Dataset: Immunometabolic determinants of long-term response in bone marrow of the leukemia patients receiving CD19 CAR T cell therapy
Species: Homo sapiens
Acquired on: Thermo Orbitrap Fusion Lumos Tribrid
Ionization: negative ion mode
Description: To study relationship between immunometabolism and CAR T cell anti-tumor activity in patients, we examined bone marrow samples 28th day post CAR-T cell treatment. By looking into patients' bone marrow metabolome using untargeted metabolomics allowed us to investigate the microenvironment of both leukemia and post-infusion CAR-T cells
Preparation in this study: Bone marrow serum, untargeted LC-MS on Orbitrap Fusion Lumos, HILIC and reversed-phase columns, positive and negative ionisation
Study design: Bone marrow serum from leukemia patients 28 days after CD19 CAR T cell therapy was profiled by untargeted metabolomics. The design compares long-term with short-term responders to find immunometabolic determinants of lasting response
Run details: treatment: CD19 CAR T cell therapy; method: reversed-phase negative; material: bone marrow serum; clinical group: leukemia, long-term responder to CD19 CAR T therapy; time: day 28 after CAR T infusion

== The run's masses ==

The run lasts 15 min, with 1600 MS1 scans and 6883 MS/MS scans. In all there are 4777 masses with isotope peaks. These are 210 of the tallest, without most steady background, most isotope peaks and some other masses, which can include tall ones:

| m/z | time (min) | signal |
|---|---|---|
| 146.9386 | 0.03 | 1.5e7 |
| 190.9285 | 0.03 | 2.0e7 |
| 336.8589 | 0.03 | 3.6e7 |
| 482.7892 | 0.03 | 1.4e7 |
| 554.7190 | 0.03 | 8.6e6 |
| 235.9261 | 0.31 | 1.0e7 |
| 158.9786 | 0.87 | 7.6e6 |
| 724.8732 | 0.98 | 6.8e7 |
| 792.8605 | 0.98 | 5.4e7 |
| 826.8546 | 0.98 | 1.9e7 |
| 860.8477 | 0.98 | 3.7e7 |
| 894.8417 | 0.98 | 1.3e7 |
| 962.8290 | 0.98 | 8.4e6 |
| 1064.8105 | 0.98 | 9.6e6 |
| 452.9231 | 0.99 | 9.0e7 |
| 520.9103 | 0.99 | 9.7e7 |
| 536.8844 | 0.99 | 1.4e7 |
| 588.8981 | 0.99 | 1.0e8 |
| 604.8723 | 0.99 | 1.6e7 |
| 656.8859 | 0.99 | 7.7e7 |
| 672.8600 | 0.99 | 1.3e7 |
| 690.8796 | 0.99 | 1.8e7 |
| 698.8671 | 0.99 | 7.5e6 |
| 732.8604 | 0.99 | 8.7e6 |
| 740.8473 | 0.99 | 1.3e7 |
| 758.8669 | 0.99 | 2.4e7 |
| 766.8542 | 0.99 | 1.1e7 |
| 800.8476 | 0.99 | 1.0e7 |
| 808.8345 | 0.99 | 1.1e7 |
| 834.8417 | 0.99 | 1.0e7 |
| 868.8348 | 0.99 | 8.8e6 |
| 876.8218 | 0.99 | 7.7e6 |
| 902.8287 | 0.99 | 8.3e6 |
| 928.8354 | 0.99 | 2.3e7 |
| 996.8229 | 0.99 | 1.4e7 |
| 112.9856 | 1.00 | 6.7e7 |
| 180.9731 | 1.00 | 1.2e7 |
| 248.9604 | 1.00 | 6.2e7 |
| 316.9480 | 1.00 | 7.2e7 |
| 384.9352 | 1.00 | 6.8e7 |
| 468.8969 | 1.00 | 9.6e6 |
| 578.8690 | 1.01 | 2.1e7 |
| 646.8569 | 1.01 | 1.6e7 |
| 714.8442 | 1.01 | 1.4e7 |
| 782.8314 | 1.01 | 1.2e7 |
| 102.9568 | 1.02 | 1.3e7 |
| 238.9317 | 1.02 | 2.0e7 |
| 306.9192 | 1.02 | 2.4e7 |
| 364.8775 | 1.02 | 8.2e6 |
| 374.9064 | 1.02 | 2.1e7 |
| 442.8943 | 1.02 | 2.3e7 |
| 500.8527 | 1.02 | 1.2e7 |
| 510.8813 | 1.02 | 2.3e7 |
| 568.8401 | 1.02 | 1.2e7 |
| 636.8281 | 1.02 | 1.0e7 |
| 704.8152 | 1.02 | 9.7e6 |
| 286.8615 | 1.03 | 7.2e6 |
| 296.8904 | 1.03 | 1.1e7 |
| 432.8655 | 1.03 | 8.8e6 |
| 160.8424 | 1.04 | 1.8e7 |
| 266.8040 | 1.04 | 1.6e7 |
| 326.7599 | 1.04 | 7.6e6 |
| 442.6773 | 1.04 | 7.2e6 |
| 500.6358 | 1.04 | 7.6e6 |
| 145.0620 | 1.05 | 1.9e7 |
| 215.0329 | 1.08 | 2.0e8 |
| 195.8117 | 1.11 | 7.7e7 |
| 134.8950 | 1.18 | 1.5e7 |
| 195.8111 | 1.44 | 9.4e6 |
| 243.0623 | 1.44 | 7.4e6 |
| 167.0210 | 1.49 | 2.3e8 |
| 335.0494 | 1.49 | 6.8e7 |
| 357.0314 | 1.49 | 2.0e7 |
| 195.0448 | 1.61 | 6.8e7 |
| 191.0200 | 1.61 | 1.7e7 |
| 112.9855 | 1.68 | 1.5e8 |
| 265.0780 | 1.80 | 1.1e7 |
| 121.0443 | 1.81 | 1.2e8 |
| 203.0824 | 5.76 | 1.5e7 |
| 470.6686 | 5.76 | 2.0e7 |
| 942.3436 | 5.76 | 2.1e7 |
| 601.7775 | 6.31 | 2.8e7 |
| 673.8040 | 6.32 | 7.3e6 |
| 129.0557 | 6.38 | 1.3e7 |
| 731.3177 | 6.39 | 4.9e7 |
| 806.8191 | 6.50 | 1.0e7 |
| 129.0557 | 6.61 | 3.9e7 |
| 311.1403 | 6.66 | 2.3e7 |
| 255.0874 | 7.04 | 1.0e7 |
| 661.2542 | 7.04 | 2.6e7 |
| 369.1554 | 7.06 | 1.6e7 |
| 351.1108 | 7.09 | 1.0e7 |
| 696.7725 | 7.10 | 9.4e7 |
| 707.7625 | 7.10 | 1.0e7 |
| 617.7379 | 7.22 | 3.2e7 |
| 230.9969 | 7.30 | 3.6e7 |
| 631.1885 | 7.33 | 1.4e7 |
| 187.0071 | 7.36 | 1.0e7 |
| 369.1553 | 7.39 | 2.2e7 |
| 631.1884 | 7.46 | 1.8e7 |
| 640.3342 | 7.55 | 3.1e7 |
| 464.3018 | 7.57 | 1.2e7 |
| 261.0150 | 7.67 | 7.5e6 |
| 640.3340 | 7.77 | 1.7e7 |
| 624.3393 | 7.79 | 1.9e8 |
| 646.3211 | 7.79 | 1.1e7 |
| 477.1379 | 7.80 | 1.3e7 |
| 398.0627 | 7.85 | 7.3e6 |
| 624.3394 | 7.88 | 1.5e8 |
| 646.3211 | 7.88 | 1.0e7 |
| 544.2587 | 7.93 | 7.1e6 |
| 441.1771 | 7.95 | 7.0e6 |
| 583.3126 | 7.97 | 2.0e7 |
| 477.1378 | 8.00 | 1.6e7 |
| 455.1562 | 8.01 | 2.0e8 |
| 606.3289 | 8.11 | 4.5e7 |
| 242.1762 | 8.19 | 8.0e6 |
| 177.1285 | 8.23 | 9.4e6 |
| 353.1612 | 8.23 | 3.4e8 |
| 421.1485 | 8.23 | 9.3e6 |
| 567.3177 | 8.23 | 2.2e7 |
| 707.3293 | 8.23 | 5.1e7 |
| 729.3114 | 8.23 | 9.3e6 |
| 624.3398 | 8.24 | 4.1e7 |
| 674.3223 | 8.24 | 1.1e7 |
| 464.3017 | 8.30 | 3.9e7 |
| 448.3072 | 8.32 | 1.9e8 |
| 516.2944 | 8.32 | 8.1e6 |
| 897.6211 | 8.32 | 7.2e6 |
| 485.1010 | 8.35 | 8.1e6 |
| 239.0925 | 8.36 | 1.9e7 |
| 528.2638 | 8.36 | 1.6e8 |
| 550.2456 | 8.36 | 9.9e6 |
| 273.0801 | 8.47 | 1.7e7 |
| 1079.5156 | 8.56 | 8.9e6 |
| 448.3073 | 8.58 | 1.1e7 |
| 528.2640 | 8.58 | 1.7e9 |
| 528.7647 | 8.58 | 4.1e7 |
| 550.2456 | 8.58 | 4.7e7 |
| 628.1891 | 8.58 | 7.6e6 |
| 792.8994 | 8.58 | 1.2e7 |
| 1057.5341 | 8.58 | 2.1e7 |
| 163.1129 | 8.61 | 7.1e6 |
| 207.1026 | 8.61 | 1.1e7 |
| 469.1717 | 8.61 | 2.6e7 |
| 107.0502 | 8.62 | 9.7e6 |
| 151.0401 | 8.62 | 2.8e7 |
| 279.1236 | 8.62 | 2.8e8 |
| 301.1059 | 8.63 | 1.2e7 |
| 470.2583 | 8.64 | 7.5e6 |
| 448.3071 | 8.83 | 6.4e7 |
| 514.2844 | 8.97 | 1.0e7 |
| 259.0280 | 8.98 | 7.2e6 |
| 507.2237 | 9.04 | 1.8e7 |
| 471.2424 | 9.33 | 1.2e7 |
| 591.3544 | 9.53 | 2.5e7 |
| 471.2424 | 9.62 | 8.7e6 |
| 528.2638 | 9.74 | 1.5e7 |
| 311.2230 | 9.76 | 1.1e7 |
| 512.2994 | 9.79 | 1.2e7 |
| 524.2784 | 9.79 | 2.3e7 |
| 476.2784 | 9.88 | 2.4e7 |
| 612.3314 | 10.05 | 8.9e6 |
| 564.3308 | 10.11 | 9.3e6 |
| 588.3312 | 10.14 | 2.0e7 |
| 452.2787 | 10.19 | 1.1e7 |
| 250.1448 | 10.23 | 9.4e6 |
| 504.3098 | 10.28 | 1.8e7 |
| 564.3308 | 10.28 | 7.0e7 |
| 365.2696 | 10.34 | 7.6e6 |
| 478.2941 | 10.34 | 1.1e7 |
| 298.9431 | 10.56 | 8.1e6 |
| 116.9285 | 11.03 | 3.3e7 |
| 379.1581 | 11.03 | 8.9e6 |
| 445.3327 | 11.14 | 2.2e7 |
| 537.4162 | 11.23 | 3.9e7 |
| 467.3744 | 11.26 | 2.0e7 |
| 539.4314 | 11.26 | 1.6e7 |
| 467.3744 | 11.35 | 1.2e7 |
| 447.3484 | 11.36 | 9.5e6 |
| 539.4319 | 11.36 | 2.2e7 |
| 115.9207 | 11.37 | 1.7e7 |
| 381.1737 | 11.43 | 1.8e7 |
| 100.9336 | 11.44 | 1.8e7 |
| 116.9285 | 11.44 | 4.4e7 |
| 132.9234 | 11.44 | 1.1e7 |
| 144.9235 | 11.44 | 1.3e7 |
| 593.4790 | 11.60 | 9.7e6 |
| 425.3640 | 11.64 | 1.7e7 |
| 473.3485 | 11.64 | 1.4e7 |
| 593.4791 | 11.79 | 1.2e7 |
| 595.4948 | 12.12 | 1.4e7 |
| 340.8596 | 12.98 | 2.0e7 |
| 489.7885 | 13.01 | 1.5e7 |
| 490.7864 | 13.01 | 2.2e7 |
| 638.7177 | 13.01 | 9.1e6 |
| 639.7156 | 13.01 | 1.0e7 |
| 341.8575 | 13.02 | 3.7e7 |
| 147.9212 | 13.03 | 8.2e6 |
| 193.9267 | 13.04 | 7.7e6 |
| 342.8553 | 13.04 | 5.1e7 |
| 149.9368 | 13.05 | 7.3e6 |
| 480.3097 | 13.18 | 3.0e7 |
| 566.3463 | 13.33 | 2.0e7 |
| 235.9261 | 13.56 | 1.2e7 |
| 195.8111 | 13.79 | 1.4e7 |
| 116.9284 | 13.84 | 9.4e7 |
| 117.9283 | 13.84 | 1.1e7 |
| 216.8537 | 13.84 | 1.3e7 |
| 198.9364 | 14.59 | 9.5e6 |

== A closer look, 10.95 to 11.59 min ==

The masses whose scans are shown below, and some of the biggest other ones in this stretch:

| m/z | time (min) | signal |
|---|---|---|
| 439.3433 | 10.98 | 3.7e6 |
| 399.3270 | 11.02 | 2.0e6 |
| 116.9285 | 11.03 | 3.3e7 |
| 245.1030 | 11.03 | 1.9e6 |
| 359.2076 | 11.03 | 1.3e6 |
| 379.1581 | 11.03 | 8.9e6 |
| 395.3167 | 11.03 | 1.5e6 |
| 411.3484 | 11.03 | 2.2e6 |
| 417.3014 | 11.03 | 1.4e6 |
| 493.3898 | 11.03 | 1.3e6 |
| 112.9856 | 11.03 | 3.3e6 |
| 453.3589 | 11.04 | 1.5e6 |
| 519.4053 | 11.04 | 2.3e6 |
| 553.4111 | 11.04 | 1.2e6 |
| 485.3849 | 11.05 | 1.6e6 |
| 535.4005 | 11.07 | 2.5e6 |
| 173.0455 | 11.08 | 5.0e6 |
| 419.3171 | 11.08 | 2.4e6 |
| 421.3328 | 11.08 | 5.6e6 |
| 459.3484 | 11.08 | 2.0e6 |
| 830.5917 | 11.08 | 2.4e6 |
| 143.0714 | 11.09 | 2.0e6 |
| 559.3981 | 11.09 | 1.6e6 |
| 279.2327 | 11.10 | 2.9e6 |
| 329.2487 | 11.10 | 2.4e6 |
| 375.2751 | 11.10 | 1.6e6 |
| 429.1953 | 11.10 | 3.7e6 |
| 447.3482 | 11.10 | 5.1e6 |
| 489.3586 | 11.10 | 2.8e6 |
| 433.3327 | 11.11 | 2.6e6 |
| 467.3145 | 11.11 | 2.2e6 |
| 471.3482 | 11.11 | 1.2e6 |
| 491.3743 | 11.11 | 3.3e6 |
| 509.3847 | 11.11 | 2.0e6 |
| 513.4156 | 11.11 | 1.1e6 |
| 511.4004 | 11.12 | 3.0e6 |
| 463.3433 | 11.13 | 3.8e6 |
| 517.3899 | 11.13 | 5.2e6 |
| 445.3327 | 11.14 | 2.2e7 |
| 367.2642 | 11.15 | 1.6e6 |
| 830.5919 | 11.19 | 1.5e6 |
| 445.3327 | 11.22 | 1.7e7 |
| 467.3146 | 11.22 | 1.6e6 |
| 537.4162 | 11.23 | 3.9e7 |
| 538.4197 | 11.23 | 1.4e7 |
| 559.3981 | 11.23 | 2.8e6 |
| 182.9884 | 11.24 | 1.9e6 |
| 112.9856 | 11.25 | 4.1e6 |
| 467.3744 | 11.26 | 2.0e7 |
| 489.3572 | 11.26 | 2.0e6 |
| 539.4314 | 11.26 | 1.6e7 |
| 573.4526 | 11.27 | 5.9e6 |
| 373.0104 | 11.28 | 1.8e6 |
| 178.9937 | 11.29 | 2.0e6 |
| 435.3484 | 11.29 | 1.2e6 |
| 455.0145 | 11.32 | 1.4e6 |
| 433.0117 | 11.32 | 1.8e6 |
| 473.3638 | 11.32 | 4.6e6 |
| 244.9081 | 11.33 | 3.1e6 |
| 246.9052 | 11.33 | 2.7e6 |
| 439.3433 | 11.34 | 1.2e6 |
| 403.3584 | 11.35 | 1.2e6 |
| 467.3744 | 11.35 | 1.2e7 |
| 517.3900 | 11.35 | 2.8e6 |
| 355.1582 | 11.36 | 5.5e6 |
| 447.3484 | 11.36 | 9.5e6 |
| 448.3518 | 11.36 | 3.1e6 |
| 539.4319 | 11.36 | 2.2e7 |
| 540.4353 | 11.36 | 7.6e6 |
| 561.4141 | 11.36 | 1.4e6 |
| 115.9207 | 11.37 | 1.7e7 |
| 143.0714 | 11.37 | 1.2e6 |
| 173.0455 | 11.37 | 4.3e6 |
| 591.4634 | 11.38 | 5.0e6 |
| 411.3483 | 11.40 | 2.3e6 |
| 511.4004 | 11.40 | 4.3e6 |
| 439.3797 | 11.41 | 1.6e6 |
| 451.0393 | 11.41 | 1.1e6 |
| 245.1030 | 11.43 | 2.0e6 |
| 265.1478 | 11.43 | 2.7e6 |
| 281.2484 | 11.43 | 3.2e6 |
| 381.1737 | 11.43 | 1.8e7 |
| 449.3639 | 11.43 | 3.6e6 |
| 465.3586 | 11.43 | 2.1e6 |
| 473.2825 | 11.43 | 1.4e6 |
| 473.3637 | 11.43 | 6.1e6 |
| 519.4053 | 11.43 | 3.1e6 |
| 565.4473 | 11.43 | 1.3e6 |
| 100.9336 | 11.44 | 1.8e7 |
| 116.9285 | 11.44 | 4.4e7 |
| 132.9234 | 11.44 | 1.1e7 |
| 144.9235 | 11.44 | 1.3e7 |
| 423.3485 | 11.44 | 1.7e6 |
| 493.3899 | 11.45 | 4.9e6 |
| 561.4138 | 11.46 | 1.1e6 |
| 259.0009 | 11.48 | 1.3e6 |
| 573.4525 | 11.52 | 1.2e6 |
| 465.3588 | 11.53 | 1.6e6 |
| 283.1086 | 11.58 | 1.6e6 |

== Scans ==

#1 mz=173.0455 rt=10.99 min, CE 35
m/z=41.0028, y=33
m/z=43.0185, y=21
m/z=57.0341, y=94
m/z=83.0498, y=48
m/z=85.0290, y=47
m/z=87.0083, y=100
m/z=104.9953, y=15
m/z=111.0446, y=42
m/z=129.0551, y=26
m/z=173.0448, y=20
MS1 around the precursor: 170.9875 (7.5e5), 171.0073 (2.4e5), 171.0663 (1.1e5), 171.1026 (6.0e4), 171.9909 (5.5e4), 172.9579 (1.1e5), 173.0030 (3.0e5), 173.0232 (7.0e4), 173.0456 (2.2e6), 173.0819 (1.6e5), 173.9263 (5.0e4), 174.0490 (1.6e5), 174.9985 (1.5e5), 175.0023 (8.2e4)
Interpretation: The ion is C7H9O5-. Confidence 1.00.
Peaks:
41.0028: C2HO-
43.0185: C2H3O-
57.0341: C3H5O-
83.0498: C5H7O-
85.0290: C4H5O2-
87.0083: C3H3O3-
111.0446: C6H7O2-
129.0551: C6H9O3-
173.0448: C7H9O5- precursor

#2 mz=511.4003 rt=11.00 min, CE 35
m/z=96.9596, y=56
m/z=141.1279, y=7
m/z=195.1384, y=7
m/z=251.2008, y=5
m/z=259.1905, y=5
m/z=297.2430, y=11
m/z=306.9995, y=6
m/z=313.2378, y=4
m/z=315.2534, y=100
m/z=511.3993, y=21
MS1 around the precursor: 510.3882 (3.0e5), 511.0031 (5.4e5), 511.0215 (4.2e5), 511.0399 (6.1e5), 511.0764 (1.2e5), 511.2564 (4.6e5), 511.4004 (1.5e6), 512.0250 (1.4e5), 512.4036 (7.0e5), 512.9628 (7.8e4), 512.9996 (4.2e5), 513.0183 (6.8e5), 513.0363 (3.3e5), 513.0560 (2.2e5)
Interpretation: C30H55O6-; most likely C30H56O6 as [M-H]-. No structure assigned. Confidence 0.96.
Peaks:
141.1279: C9H17O-
195.1384: C12H19O2-
251.2008: C16H27O2-
259.1905: C14H27O4-
297.2430: C18H33O3-
313.2378: C18H33O4-
315.2534: C18H35O4-
511.3993: C30H55O6- precursor

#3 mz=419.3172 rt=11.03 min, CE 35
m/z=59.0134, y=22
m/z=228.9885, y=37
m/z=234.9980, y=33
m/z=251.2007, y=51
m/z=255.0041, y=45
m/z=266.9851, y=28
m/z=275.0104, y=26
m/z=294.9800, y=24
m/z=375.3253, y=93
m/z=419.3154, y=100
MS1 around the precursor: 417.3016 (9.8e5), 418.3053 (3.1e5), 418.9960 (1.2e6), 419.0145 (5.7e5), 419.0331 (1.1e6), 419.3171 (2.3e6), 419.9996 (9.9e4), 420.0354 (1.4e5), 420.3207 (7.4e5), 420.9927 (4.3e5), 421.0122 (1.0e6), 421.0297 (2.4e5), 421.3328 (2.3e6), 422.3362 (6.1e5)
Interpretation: Best ion formula, uncertain: C26H43O4-. Some main peaks are unassigned, so the spectrum may be mixed. The spectrum may be mixed.

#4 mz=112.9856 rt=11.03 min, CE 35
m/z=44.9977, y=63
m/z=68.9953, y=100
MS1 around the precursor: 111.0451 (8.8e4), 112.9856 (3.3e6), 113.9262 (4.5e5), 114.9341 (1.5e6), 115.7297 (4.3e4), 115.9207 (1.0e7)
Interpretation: The ion is C2F3O2-. Possibly formed in the source. Confidence 0.98.
Peaks:
68.9953: CF3-

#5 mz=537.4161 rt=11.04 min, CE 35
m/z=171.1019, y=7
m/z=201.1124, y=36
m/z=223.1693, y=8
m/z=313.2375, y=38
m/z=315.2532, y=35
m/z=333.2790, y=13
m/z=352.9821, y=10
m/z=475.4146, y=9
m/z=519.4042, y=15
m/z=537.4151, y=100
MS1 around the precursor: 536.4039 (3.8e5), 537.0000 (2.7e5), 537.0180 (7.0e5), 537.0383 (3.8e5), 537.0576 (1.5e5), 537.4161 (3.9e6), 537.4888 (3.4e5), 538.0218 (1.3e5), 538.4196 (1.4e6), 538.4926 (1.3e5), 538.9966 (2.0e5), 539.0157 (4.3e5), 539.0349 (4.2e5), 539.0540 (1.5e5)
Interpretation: C32H57O6-; most likely C32H58O6 as [M-H]-. No structure assigned. Confidence 0.72.
Peaks:
171.1019: C9H15O3-
201.1124: C10H17O4-
223.1693: C14H23O2-
313.2375: C18H33O4-
315.2532: C18H35O4-
333.2790: C22H37O2-
475.4146: C31H55O3-
519.4042: C32H55O5-
537.4151: C32H57O6- precursor

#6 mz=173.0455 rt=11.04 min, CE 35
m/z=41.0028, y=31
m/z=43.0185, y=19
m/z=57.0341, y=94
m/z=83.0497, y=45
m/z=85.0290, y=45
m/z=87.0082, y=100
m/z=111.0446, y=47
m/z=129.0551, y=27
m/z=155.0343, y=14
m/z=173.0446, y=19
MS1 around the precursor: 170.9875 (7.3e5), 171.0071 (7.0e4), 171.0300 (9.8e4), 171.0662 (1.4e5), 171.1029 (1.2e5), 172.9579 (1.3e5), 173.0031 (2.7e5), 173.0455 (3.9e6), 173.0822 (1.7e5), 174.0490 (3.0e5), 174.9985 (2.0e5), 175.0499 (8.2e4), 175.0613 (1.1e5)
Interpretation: Level 3: related to the [M-H]- ion of Citramalic acid, CC(O)(CC(=O)O)C(=O)O, with +C2H2 (+26.0157 Da). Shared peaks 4, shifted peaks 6. So [M-H]- of C7H10O5. Reads as C2H2 more (two carbons and a double bond). The formula is firmer than the structure.
Peaks:
41.0028: C2HO-
43.0185: C2H3O-
57.0341: C3H5O-
83.0497: C5H7O-
85.0290: C4H5O2-
87.0082: C3H3O3-
111.0446: C6H7O2-
129.0551: C6H9O3-
155.0343: C7H7O4-
173.0446: C7H9O5- precursor

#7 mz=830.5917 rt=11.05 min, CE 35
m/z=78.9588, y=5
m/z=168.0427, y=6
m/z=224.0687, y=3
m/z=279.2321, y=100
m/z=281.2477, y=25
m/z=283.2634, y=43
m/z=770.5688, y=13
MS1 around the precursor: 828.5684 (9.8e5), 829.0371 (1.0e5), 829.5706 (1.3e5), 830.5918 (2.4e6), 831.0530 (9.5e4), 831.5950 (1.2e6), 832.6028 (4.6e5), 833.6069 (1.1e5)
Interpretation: Lipid: PC 36:2 (C44H84NO8P, [M+HCOO]-). Sum composition; the individual chains are not resolved.
Peaks:
78.9588: O3P-
168.0427: C4H11NO4P-
279.2321: C18H31O2-
281.2477: C18H33O2-
283.2634: C18H35O2-
770.5688: C43H81NO8P-

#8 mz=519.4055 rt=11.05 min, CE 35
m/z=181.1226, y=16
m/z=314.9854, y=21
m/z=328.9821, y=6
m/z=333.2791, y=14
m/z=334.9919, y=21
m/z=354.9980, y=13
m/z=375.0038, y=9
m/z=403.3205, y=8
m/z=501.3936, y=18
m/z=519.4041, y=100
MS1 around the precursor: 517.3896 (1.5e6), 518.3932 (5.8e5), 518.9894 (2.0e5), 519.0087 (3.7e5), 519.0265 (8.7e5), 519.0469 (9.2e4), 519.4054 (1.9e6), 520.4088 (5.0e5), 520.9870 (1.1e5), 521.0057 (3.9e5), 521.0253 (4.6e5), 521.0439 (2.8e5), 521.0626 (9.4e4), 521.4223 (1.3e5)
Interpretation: Best ion formula, uncertain: C32H55O5-.

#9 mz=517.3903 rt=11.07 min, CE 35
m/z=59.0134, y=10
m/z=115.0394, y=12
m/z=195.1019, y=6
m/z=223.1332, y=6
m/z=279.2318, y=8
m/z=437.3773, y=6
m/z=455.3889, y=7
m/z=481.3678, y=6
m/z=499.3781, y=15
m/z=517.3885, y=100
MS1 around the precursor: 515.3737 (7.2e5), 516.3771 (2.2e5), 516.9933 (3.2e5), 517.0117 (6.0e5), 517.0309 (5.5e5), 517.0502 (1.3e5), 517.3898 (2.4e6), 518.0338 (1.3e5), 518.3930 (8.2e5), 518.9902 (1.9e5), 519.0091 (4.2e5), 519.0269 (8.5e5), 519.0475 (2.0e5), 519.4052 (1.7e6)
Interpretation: Best ion formula, uncertain: C32H53O5-. Confidence 0.78.
Peaks:
59.0134: C2H3O2-
115.0394: C5H7O3-
195.1019: C11H15O3-
223.1332: C13H19O3-
279.2318: C18H31O2-
437.3773: C31H49O-
499.3781: C32H51O4-
517.3885: C32H53O5- precursor

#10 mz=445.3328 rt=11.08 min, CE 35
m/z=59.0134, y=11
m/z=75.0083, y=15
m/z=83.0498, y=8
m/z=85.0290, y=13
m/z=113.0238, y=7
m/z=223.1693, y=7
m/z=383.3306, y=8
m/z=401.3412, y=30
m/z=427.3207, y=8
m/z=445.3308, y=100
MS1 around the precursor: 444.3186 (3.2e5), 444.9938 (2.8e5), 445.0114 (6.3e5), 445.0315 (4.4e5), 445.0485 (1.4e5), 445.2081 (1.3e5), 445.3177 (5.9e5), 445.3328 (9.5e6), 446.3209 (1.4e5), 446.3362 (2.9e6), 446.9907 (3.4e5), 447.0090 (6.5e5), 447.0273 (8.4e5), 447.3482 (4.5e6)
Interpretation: C28H45O4-; most likely C28H46O4 as [M-H]-. No structure assigned. Confidence 0.85.
Peaks:
59.0134: C2H3O2-
75.0083: C2H3O3-
83.0498: C5H7O-
85.0290: C4H5O2-
113.0238: C5H5O3-
223.1693: C14H23O2-
383.3306: C27H43O-
401.3412: C27H45O2-
427.3207: C28H43O3-
445.3308: C28H45O4- precursor

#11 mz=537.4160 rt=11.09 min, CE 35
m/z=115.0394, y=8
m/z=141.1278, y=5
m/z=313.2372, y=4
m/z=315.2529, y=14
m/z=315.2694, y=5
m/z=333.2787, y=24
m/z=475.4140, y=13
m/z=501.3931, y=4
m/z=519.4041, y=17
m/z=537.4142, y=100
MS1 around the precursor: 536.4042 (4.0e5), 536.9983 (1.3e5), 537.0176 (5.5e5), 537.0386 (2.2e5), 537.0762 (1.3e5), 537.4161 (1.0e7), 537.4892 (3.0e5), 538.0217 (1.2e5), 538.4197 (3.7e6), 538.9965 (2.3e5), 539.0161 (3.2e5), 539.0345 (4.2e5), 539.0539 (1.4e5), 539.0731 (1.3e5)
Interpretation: C32H57O6-; most likely C32H58O6 as [M-H]-. No structure assigned. Confidence 0.93.
Peaks:
115.0394: C5H7O3-
141.1278: C9H17O-
313.2372: C18H33O4-
315.2529: C18H35O4-
333.2787: C22H37O2-
475.4140: C31H55O3-
501.3931: C32H53O4-
519.4041: C32H55O5-
537.4142: C32H57O6- precursor

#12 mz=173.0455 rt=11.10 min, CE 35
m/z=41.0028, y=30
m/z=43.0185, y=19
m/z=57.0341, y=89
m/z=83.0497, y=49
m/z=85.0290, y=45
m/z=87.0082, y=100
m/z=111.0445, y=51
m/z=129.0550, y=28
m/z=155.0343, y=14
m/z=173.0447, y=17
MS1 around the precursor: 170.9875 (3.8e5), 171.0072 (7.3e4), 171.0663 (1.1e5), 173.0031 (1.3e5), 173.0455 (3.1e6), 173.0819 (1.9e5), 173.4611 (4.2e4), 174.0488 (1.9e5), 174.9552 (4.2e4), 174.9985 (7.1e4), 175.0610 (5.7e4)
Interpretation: Level 3: related to the [M-H]- ion of Citramalic acid, CC(O)(CC(=O)O)C(=O)O, with +C2H2 (+26.0157 Da). 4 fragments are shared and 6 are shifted. Ion C7H9O5-, neutral C7H10O5. Most simply C2H2 more (two carbons and a double bond), position undetermined. Treat the relationship as a lead only.
Peaks:
41.0028: C2HO-
43.0185: C2H3O-
57.0341: C3H5O-
83.0497: C5H7O-
85.0290: C4H5O2-
87.0082: C3H3O3-
111.0445: C6H7O2-
129.0550: C6H9O3-
155.0343: C7H7O4-
173.0447: C7H9O5- precursor

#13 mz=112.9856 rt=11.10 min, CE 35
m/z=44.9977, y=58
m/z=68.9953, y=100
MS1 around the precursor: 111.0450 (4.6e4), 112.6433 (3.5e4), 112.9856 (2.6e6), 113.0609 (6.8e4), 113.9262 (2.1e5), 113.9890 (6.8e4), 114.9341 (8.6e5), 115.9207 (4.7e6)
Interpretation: The ion is C2F3O2-. Possibly formed in the source. Confidence 0.98.
Peaks:
68.9953: CF3-

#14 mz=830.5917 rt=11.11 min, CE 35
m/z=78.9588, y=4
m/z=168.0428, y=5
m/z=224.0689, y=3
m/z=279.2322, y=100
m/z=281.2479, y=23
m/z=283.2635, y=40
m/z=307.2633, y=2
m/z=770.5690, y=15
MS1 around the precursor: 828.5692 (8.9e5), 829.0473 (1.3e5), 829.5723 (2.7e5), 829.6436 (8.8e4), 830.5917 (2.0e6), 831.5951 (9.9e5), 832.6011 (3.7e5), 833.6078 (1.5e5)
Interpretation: phosphatidylcholine; PC 36:2; C44H84NO8P; [M+HCOO]-.
Peaks:
78.9588: O3P-
168.0428: C4H11NO4P-
279.2322: C18H31O2-
281.2479: C18H33O2-
283.2635: C18H35O2-

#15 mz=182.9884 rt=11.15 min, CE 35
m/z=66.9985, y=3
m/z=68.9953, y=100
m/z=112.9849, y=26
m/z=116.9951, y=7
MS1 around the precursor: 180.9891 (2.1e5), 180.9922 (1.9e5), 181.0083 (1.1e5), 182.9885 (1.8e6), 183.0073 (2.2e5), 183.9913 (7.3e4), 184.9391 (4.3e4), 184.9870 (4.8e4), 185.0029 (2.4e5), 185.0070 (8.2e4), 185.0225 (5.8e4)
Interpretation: The ion is C3HF6O2-. Confidence 0.92.
Peaks:
68.9953: CF3-
112.9849: C2F3O2-

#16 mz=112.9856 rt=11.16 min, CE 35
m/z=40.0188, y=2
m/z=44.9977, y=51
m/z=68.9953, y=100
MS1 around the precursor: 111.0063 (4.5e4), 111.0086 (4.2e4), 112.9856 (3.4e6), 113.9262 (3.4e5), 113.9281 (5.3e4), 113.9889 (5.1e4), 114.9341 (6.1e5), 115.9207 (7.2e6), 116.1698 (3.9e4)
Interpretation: The ion is C2F3O2-. Possibly formed in the source. Confidence 0.98.
Peaks:
68.9953: CF3-

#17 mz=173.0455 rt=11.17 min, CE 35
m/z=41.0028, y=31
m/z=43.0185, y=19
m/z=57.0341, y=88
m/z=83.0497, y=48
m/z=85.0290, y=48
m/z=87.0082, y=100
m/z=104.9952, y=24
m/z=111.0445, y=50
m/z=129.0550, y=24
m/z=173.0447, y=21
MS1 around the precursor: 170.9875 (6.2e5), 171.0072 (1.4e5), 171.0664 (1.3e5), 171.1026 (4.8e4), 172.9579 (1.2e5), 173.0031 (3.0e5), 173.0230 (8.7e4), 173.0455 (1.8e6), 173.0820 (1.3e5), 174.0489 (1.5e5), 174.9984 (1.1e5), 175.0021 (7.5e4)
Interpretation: Level 3: related to the [M-H]- ion of Citramalic acid, CC(O)(CC(=O)O)C(=O)O, with +C2H2 (+26.0157 Da). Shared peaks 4, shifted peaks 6. That gives C7H10O5 ([M-H]-). The formula is firmer than the structure.
Peaks:
41.0028: C2HO-
43.0185: C2H3O-
57.0341: C3H5O-
83.0497: C5H7O-
85.0290: C4H5O2-
87.0082: C3H3O3-
111.0445: C6H7O2-
129.0550: C6H9O3-
173.0447: C7H9O5- precursor

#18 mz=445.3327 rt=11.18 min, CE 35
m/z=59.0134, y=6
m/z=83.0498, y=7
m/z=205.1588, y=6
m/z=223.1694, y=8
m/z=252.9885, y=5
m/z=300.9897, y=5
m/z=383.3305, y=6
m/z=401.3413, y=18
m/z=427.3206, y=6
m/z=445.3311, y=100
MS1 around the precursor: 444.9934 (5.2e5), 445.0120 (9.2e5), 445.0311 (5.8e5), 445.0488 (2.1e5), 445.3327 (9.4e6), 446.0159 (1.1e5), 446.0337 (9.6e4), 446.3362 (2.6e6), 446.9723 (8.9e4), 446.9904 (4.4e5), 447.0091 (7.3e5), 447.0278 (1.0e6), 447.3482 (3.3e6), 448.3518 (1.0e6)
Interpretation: C28H45O4-; most likely C28H46O4 as [M-H]-. No structure assigned. Confidence 0.94.
Peaks:
59.0134: C2H3O2-
83.0498: C5H7O-
205.1588: C14H21O-
223.1694: C14H23O2-
383.3305: C27H43O-
401.3413: C27H45O2-
427.3206: C28H43O3-
445.3311: C28H45O4- precursor

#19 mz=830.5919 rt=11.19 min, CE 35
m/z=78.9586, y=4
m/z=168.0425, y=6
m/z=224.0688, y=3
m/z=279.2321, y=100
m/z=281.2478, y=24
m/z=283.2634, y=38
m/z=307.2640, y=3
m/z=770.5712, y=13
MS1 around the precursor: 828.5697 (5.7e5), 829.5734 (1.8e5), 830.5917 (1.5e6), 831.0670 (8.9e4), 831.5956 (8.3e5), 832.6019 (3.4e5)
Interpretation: C45H85NO10P-; most likely C44H84NO8P as [M+HCOO]-. No structure assigned. Confidence 1.00.
Peaks:
168.0425: C4H11NO4P-
279.2321: C18H31O2-
281.2478: C18H33O2-
283.2634: C18H35O2-

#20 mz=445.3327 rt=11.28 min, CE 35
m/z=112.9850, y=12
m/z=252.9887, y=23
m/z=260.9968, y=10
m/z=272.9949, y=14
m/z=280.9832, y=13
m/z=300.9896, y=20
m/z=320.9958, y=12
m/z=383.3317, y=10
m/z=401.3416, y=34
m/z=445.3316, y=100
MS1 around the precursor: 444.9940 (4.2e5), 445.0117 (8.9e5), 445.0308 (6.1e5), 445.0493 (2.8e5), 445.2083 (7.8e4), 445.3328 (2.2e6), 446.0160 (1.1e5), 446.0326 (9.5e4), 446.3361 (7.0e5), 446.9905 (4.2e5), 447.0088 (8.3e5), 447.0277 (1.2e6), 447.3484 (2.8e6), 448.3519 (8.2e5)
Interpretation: The ion is C28H45O4-. This scan alone may not settle the call. The spectrum may be mixed.

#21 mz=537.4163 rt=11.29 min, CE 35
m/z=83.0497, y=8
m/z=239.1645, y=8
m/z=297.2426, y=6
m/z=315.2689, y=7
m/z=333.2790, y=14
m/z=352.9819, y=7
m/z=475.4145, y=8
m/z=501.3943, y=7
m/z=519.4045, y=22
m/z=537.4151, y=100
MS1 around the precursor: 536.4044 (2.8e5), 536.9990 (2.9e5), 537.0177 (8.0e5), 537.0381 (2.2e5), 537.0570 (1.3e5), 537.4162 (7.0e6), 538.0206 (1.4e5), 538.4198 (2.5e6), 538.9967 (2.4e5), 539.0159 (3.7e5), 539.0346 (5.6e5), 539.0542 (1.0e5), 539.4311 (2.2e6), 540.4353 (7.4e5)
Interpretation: C32H57O6-; most likely C32H58O6 as [M-H]-. No structure assigned. Confidence 0.92.
Peaks:
83.0497: C5H7O-
239.1645: C14H23O3-
297.2426: C18H33O3-
333.2790: C22H37O2-
475.4145: C31H55O3-
537.4151: C32H57O6- precursor

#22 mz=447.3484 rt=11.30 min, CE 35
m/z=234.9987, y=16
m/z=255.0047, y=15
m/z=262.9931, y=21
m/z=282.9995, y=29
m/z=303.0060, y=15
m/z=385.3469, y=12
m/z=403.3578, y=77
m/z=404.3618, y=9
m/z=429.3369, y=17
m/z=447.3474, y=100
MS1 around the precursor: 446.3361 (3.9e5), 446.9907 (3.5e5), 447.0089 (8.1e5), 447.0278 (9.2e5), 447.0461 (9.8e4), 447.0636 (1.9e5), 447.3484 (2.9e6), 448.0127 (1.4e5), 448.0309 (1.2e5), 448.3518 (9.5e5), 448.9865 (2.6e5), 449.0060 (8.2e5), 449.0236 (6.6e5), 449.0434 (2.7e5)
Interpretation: The ion is C28H47O4-.

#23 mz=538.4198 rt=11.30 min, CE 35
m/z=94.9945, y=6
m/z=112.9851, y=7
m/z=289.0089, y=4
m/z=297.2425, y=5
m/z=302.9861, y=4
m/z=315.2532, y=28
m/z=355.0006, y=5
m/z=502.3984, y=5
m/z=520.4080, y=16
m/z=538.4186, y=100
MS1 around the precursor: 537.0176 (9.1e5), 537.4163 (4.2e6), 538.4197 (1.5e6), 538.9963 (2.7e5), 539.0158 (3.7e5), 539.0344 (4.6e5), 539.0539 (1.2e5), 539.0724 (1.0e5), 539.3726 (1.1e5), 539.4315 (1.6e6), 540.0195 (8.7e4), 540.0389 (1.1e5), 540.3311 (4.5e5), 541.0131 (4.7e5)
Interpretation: The ion is C32H57O6-. What was isolated is the M+1 isotope of that ion.

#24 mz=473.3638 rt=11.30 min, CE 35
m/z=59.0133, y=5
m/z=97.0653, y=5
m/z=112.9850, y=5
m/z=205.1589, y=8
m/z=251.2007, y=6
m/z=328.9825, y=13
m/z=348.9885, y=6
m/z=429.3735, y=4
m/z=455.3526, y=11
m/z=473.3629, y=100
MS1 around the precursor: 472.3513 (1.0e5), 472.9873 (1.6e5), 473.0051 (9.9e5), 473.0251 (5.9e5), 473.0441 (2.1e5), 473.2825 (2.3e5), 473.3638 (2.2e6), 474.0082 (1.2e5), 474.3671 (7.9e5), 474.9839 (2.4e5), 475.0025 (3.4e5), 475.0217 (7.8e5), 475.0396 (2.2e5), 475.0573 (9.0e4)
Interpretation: Best ion formula, uncertain: C30H49O4-. The spectrum may be mixed.

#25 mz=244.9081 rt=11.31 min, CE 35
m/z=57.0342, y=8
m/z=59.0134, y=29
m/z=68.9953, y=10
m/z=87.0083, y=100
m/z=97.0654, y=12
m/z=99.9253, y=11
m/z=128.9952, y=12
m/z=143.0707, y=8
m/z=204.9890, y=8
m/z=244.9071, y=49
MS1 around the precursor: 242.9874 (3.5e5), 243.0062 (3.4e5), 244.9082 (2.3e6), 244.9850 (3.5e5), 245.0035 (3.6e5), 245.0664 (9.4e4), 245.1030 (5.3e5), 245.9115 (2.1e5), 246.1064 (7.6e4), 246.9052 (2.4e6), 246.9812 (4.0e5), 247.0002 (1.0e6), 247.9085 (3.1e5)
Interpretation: Unknown.

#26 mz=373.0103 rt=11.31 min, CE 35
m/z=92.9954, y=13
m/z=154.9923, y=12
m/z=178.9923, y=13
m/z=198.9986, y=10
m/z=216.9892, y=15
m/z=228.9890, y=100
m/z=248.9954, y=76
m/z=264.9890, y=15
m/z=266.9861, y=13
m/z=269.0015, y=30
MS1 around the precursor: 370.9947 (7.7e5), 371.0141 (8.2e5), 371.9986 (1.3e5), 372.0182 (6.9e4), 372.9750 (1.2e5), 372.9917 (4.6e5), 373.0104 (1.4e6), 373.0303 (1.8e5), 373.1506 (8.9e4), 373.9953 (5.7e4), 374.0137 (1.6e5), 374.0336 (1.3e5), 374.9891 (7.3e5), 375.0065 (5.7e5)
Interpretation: Unknown.

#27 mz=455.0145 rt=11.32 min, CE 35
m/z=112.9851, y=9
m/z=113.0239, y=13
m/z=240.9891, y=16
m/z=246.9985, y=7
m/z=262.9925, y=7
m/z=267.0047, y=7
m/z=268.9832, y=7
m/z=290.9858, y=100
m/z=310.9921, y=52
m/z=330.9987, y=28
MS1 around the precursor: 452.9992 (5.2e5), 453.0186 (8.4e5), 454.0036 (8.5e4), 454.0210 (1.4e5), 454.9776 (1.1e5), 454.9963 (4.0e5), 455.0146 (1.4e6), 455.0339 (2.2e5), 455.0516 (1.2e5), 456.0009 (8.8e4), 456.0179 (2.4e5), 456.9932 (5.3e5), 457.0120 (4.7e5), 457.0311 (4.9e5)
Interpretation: No confident match or formula.

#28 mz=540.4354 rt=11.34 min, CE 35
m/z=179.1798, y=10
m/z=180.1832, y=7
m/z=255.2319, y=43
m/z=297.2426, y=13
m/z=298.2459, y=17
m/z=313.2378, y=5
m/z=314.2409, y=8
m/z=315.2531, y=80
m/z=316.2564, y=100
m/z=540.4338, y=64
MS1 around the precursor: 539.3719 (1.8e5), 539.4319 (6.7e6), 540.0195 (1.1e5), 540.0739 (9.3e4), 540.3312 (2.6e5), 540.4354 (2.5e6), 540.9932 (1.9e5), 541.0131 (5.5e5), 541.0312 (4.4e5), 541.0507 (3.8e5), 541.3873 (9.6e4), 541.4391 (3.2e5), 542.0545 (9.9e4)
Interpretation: C32H59O6-; most likely C32H60O6 as [M-H]-. No structure assigned. What was isolated is the M+1 isotope of that ion. Confidence 0.87.

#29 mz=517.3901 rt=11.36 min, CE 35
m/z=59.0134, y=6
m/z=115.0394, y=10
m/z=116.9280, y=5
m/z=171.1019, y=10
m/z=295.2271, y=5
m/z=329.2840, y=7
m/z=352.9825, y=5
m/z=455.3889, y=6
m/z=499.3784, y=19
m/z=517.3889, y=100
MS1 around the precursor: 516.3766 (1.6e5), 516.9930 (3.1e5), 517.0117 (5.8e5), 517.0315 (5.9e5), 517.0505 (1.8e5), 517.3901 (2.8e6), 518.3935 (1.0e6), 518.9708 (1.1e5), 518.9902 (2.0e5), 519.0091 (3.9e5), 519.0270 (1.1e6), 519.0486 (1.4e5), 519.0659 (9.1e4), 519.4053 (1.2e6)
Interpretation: Best ion formula, uncertain: C32H53O5-.

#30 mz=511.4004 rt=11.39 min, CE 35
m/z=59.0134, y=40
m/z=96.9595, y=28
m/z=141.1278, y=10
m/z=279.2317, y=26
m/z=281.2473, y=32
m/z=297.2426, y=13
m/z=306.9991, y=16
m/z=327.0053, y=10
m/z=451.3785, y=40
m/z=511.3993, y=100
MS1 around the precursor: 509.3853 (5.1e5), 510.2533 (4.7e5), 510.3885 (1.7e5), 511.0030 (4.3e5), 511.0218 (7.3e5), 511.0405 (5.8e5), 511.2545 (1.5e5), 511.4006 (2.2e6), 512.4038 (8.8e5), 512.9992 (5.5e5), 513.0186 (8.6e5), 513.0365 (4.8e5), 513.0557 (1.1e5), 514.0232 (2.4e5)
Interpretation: The ion is C30H55O6-. Confidence 0.98.
Peaks:
59.0134: C2H3O2-
141.1278: C9H17O-
279.2317: C18H31O2-
281.2473: C18H33O2-
297.2426: C18H33O3-
511.3993: C30H55O6- precursor

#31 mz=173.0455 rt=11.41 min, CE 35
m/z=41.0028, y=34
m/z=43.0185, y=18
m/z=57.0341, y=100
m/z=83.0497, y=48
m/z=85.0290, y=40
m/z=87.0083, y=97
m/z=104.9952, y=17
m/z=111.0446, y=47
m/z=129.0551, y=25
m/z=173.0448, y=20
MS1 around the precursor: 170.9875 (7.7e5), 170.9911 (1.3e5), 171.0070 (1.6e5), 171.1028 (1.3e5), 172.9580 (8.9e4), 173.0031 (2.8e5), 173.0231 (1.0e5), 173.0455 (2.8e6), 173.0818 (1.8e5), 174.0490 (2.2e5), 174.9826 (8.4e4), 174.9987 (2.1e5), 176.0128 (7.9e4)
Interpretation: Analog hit: Citramalic acid | CC(O)(CC(=O)O)C(=O)O | [M-H]- | delta +26.0157 | +C2H2. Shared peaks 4, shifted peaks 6. Ion C7H9O5-, neutral C7H10O5. The link is tentative.
Peaks:
41.0028: C2HO-
43.0185: C2H3O-
57.0341: C3H5O-
83.0497: C5H7O-
85.0290: C4H5O2-
87.0083: C3H3O3-
111.0446: C6H7O2-
129.0551: C6H9O3-
173.0448: C7H9O5- precursor

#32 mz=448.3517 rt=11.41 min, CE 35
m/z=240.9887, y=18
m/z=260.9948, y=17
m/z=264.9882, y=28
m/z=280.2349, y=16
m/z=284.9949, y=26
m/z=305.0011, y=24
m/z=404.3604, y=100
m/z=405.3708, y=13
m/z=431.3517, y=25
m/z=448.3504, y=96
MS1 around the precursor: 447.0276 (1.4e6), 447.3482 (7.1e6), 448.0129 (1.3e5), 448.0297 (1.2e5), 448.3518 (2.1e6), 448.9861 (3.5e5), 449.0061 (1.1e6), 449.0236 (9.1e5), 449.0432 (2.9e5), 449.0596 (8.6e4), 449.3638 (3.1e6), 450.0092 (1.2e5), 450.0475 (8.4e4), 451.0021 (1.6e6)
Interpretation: The ion is C28H47O4-. What was isolated is the M+1 isotope of that ion. The spectrum may be mixed.

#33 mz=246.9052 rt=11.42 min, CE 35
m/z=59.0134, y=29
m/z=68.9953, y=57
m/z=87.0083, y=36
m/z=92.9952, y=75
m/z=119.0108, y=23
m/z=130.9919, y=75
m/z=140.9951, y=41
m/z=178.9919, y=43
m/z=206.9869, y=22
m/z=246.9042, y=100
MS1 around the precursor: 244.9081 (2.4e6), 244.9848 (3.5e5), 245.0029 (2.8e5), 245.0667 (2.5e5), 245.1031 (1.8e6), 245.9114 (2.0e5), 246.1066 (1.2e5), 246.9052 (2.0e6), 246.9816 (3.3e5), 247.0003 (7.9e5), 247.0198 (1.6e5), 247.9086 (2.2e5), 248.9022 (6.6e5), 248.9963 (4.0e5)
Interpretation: Unassigned.

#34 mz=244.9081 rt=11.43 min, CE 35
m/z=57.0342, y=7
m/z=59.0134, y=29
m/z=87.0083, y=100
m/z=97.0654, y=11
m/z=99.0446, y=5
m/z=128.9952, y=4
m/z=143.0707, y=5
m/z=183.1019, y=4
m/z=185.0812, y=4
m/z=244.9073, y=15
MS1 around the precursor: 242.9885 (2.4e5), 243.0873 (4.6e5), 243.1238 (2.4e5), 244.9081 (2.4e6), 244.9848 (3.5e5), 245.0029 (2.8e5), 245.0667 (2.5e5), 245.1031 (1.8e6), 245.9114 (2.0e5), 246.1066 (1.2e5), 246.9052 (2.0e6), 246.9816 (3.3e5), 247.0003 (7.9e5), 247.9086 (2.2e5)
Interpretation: Unknown. The spectrum may be mixed.

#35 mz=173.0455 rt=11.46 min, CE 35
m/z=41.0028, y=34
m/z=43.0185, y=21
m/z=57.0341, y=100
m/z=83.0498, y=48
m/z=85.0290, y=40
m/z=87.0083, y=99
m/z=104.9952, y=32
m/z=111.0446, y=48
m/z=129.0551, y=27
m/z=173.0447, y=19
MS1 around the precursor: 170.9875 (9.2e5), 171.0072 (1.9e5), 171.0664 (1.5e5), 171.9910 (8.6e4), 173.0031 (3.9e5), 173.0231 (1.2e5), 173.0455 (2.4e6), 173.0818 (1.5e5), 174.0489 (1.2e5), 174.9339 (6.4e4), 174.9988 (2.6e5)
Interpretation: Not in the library, but it fragments like Citramalic acid (CC(O)(CC(=O)O)C(=O)O) offset by +26.0157 = +C2H2. (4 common, 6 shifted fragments) Formula C7H10O5, [M-H]-. The link is tentative.
Peaks:
41.0028: C2HO-
43.0185: C2H3O-
57.0341: C3H5O-
83.0498: C5H7O-
85.0290: C4H5O2-
87.0083: C3H3O3-
111.0446: C6H7O2-
129.0551: C6H9O3-
173.0447: C7H9O5- precursor

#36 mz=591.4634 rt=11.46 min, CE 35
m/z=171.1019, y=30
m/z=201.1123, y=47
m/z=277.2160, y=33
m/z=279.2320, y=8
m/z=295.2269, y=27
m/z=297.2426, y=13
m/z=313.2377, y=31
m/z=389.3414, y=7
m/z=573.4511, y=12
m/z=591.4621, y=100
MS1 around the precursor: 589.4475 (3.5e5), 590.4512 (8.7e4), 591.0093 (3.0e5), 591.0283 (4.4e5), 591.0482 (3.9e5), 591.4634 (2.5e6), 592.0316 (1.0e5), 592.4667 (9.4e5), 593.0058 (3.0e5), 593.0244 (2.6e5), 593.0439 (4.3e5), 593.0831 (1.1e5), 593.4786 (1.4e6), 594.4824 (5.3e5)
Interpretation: The ion is C36H63O6-. Confidence 0.97.
Peaks:
171.1019: C9H15O3-
201.1123: C10H17O4-
277.2160: C18H29O2-
279.2320: C18H31O2-
295.2269: C18H31O3-
297.2426: C18H33O3-
313.2377: C18H33O4-
389.3414: C26H45O2-
573.4511: C36H61O5-
591.4621: C36H63O6- precursor

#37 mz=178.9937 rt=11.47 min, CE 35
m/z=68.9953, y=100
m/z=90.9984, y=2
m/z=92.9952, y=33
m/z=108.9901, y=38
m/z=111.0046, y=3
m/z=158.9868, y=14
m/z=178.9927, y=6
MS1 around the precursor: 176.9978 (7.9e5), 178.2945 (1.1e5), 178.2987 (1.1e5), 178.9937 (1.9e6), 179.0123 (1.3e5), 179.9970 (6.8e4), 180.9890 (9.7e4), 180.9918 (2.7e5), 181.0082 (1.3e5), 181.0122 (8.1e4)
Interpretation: The ion is C4HF6O-. Confidence 0.98.
Peaks:
68.9953: CF3-
92.9952: C3F3-
108.9901: C3F3O-
158.9868: C4F5O-
178.9927: C4HF6O- precursor

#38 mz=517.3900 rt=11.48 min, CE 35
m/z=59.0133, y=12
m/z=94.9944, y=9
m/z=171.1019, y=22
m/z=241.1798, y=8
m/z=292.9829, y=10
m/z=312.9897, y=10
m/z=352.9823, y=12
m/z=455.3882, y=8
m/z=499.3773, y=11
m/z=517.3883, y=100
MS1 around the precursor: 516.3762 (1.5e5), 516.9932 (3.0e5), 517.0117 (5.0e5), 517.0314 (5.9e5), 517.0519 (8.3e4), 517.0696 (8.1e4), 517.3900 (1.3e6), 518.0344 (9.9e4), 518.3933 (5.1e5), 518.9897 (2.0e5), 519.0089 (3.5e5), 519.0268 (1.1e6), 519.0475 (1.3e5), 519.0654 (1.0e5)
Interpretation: Best ion formula, uncertain: C32H53O5-. The spectrum may be mixed.

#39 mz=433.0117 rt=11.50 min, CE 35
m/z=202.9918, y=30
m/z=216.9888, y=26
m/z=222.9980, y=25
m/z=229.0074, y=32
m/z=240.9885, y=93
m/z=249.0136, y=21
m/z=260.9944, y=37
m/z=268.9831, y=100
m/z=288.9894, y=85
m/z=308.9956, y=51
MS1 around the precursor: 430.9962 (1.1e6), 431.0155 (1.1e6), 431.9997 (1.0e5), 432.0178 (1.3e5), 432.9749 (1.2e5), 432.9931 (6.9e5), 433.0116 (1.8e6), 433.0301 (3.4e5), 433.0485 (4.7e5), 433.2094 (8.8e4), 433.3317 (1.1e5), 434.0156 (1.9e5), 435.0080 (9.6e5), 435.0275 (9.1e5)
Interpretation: Likely metal adduct ion. Confidence 0.56. The spectrum may be mixed.

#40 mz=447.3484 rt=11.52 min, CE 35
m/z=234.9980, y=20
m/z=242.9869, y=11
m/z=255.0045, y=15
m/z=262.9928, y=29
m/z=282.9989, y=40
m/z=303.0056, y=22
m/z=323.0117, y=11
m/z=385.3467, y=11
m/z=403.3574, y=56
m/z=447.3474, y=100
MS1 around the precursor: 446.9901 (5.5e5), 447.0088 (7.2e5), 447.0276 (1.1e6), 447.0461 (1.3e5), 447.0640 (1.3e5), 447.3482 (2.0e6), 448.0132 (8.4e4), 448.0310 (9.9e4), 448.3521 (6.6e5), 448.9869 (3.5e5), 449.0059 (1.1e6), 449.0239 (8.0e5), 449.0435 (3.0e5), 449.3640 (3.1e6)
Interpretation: The ion is C28H47O4-. The spectrum may be mixed.

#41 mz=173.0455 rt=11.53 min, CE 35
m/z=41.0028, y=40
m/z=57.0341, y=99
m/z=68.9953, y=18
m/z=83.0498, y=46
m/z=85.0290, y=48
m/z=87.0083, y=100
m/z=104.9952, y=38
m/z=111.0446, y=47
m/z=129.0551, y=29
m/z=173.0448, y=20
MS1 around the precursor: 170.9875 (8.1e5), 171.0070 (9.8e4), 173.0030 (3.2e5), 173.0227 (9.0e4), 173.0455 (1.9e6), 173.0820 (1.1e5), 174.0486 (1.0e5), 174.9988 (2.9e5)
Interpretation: The ion is C7H9O5-. Confidence 1.00.
Peaks:
41.0028: C2HO-
57.0341: C3H5O-
83.0498: C5H7O-
85.0290: C4H5O2-
87.0083: C3H3O3-
111.0446: C6H7O2-
129.0551: C6H9O3-
173.0448: C7H9O5- precursor

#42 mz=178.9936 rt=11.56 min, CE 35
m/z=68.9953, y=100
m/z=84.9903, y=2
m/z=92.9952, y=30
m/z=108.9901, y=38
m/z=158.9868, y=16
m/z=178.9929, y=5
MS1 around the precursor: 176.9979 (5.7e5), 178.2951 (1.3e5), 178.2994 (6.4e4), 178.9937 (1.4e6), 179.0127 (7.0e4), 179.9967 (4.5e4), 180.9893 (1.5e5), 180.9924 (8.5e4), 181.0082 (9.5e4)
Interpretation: The ion is C4HF6O-. Confidence 0.98.
Peaks:
68.9953: CF3-
92.9952: C3F3-
108.9901: C3F3O-
158.9868: C4F5O-
178.9929: C4HF6O- precursor

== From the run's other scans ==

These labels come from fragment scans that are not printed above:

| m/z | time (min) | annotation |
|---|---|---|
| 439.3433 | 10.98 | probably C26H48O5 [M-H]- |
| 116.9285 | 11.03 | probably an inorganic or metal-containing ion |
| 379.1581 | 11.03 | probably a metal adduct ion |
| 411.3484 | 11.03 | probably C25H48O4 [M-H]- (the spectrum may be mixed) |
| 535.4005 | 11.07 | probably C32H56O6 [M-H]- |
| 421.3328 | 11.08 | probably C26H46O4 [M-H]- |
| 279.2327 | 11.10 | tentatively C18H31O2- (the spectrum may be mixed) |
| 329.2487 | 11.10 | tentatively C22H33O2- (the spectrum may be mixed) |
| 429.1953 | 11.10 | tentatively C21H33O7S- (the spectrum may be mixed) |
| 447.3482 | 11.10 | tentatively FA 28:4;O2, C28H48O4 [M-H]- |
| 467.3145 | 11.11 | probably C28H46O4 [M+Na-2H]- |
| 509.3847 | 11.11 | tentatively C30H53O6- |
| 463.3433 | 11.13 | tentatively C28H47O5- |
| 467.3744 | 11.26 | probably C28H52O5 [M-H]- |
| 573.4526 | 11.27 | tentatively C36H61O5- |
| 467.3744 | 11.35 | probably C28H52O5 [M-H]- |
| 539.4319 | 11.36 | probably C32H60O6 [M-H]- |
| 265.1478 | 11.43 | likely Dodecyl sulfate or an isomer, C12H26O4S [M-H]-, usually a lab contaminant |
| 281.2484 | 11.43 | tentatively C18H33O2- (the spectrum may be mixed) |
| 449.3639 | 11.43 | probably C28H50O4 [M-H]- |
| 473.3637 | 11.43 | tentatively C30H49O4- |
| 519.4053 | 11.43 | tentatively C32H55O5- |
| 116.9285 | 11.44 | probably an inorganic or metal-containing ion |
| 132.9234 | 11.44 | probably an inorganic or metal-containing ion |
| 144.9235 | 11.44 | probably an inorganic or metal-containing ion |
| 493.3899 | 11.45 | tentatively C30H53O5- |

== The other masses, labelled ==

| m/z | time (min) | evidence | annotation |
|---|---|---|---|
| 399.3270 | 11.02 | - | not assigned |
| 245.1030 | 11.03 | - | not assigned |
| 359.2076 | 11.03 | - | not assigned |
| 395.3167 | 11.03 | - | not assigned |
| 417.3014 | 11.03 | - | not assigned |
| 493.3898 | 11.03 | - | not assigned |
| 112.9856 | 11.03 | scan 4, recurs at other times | C2F3O2- (perhaps background, or a peak's tail) |
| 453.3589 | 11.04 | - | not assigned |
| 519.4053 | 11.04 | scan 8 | tentatively C32H55O5- |
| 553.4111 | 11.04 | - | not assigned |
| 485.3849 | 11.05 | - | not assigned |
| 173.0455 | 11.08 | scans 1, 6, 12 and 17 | probably C7H10O5 [M-H]- |
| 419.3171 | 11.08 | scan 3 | tentatively C26H43O4- (the spectrum may be mixed) |
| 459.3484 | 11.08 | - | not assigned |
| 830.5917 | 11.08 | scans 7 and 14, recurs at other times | PC 36:2, C44H84NO8P [M+HCOO]- (perhaps background, or a peak's tail) |
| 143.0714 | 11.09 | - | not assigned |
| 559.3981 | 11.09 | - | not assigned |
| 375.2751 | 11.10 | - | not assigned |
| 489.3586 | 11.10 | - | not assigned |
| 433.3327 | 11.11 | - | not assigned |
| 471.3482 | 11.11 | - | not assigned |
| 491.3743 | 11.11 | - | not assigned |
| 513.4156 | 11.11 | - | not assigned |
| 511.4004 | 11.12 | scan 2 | probably C30H56O6 [M-H]- |
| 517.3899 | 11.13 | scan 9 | tentatively C32H53O5- |
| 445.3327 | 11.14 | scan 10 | probably C28H46O4 [M-H]- |
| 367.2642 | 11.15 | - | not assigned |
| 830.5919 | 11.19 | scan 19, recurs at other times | probably C44H84NO8P [M+HCOO]- (perhaps background, or a peak's tail) |
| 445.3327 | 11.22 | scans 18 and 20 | probably C28H46O4 [M-H]- |
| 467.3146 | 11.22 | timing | probably [M+Na-2H]- of the molecule that gives 445.3327 (C28H46O4) |
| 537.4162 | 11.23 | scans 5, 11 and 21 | probably C32H58O6 [M-H]- |
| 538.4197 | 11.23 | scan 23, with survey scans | probably an isotope peak of 537.4162 |
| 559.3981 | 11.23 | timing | probably [M+Na-2H]- of the molecule that gives 537.4162 (C32H58O6) |
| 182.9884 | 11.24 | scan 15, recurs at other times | C3HF6O2- (perhaps background, or a peak's tail) |
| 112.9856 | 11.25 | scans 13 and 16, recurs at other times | C2F3O2- (perhaps background, or a peak's tail) |
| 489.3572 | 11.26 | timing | probably [M+Na-2H]- of the molecule that gives 467.3744 (C28H52O5) |
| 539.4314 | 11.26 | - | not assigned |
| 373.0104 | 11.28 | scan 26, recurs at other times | not assigned (perhaps background, or a peak's tail) |
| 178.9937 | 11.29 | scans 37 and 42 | C4HF6O- |
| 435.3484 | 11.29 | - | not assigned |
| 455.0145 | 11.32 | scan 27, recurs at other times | not assigned (perhaps background, or a peak's tail) |
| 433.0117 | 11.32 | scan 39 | probably a metal adduct ion |
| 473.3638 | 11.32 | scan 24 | tentatively C30H49O4- (the spectrum may be mixed) |
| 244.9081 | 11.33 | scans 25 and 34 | not assigned |
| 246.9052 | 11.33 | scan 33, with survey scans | probably an isotope peak of 244.9081 |
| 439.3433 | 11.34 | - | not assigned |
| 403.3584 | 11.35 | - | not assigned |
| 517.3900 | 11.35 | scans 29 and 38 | tentatively C32H53O5- |
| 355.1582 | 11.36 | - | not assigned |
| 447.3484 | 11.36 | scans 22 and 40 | probably C28H47O4- |
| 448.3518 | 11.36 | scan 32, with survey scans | probably an isotope peak of 447.3484 |
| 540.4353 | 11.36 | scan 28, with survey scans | probably an isotope peak of 539.4319 |
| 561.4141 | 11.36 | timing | probably [M+Na-2H]- of the molecule that gives 539.4319 (C32H60O6) |
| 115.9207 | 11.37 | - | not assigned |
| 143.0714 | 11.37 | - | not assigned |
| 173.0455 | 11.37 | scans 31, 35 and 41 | probably C7H10O5 [M-H]- |
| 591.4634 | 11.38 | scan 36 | C36H63O6- |
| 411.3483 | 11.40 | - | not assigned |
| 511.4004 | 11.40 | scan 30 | C30H55O6- |
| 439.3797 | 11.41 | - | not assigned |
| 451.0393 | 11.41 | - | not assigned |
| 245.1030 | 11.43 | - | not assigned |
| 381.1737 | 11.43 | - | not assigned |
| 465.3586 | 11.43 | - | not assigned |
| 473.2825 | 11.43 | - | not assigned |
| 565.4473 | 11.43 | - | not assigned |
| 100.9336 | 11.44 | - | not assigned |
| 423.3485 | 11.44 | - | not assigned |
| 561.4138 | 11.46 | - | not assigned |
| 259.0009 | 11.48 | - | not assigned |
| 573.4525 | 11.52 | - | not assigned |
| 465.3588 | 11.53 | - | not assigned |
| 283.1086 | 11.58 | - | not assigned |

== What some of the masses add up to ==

- At 11.22 min, 2 masses probably come from one molecule, C28H46O4: 445.3327 [M-H]- and 467.3146 [M+Na-2H]-.
- At 11.23 min, 2 masses probably come from one molecule, C32H58O6: 537.4162 [M-H]- and 559.3981 [M+Na-2H]-.
- At 11.26 min, 2 masses probably come from one molecule, C28H52O5: 467.3744 [M-H]- and 489.3572 [M+Na-2H]-.
- At 11.36 min, 2 masses probably come from one molecule, C32H60O6: 539.4319 [M-H]- and 561.4141 [M+Na-2H]-.